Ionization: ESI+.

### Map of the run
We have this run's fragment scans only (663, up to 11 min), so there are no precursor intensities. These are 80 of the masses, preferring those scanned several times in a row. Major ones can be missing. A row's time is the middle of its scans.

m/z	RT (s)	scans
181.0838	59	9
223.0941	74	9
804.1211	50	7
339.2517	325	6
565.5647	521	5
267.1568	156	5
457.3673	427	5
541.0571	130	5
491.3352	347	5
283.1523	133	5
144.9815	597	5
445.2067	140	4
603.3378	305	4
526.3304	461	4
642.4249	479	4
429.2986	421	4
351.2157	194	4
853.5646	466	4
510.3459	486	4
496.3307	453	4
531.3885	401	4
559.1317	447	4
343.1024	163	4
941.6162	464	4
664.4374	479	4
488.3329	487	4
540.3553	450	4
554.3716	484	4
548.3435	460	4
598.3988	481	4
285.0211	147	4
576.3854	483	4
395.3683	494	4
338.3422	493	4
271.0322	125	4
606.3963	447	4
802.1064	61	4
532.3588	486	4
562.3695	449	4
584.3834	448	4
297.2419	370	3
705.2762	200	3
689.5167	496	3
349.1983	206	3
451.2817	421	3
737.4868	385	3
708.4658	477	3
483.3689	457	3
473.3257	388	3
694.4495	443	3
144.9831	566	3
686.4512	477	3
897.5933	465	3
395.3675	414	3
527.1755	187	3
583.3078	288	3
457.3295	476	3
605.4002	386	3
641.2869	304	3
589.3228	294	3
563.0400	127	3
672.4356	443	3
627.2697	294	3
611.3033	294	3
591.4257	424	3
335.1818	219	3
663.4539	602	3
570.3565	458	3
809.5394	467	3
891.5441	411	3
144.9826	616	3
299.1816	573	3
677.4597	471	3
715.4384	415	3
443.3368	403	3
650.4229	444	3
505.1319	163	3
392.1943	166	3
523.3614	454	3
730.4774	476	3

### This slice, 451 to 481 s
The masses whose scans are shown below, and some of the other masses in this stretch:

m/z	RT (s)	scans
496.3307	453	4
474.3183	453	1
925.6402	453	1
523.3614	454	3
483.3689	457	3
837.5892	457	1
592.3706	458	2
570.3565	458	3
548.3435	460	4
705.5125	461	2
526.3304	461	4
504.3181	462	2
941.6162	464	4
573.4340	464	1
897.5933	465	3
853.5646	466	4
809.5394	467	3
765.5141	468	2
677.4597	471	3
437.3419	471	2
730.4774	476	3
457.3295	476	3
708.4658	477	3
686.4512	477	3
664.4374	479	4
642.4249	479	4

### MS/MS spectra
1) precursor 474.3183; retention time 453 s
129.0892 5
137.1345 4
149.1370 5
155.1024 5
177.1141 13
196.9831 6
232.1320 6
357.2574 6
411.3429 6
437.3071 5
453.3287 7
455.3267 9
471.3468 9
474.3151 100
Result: Not annotated.

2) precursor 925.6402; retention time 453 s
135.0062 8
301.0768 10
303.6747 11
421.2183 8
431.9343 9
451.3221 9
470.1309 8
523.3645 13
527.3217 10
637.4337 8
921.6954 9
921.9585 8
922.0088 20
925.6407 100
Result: Ion formula probably C46H94NaO16+. Another ion of the same compound would help confirm this.

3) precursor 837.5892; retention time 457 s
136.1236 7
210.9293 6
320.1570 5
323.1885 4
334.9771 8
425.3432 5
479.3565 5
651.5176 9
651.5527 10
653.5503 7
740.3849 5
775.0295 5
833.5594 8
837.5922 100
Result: Ion formula probably C42H86NaO14+. Another ion of the same compound would help confirm this.

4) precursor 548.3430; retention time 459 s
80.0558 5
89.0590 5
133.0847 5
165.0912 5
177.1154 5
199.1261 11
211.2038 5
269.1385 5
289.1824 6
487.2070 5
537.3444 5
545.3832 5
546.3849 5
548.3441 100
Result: By mass alone: 165.0912 C10H13O2+, 89.0590 C4H9O2+. Commonly read as 89.0590 (polyethylene glycol unit), though other structures fit.

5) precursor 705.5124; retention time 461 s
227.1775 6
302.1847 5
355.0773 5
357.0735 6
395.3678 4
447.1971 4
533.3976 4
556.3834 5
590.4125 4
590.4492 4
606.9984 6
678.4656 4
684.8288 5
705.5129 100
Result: Ion formula probably C36H74NaO11+. Another ion of the same compound would help confirm this.

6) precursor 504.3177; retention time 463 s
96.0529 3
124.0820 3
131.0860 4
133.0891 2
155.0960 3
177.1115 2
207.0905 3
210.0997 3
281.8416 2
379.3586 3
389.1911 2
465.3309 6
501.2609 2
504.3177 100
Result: Ion formula probably C25H46NO9+. This scan alone may not settle the call.

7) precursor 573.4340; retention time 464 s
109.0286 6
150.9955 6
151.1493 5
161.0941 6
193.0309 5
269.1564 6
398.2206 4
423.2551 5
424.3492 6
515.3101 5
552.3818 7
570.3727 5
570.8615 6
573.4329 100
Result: The ion is C30H62NaO8+. Another ion of the same compound would help confirm this.

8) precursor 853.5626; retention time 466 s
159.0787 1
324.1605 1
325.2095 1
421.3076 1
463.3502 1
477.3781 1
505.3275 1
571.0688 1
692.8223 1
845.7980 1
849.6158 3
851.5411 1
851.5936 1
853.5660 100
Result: Ion formula probably C42H86KO14+. Another ion of the same compound would help confirm this.

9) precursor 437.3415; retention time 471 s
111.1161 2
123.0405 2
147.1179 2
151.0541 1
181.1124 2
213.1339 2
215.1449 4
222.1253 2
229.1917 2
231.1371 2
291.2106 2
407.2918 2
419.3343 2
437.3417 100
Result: Ion formula probably C30H45O2+.

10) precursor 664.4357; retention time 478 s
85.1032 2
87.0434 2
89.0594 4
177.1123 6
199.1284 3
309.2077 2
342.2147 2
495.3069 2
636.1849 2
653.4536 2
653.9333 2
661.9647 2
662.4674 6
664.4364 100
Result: By mass alone: 89.0594 C4H9O2+, 87.0434 C4H7O2+. Commonly read as 89.0594 (polyethylene glycol unit), though other structures fit.

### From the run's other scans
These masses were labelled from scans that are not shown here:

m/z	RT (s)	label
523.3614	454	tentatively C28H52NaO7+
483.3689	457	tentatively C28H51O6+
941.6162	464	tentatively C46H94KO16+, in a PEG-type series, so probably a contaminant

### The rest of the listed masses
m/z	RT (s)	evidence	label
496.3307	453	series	likely a PEG-type polymer or detergent, one of a series 44.026 Da apart in neutral mass
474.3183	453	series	likely a PEG-type polymer or detergent, one of a series 44.026 Da apart in neutral mass
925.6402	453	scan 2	tentatively C46H94NaO16+
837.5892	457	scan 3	tentatively C42H86NaO14+
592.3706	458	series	likely a PEG-type polymer or detergent, one of a series 44.026 Da apart in neutral mass
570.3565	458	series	likely a PEG-type polymer or detergent, one of a series 44.026 Da apart in neutral mass
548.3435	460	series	likely a PEG-type polymer or detergent, one of a series 44.026 Da apart in neutral mass
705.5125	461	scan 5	tentatively C36H74NaO11+
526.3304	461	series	likely a PEG-type polymer or detergent, one of a series 44.026 Da apart in neutral mass
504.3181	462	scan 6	tentatively C25H46NO9+, in a PEG-type series, so probably a contaminant
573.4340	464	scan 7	probably C30H62NaO8+
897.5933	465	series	likely a PEG-type polymer or detergent, one of a series 44.026 Da apart in neutral mass
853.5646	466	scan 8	tentatively C42H86KO14+, in a PEG-type series, so probably a contaminant
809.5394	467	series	likely a PEG-type polymer or detergent, one of a series 44.026 Da apart in neutral mass
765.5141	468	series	likely a PEG-type polymer or detergent, one of a series 44.026 Da apart in neutral mass
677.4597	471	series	likely a PEG-type polymer or detergent, one of a series 44.026 Da apart in neutral mass
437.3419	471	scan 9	tentatively C30H45O2+
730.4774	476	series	likely a PEG-type polymer or detergent, one of a series 44.026 Da apart in neutral mass
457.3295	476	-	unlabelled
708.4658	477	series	likely a PEG-type polymer or detergent, one of a series 44.026 Da apart in neutral mass
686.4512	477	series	likely a PEG-type polymer or detergent, one of a series 44.026 Da apart in neutral mass
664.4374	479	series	likely a PEG-type polymer or detergent, one of a series 44.026 Da apart in neutral mass
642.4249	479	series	likely a PEG-type polymer or detergent, one of a series 44.026 Da apart in neutral mass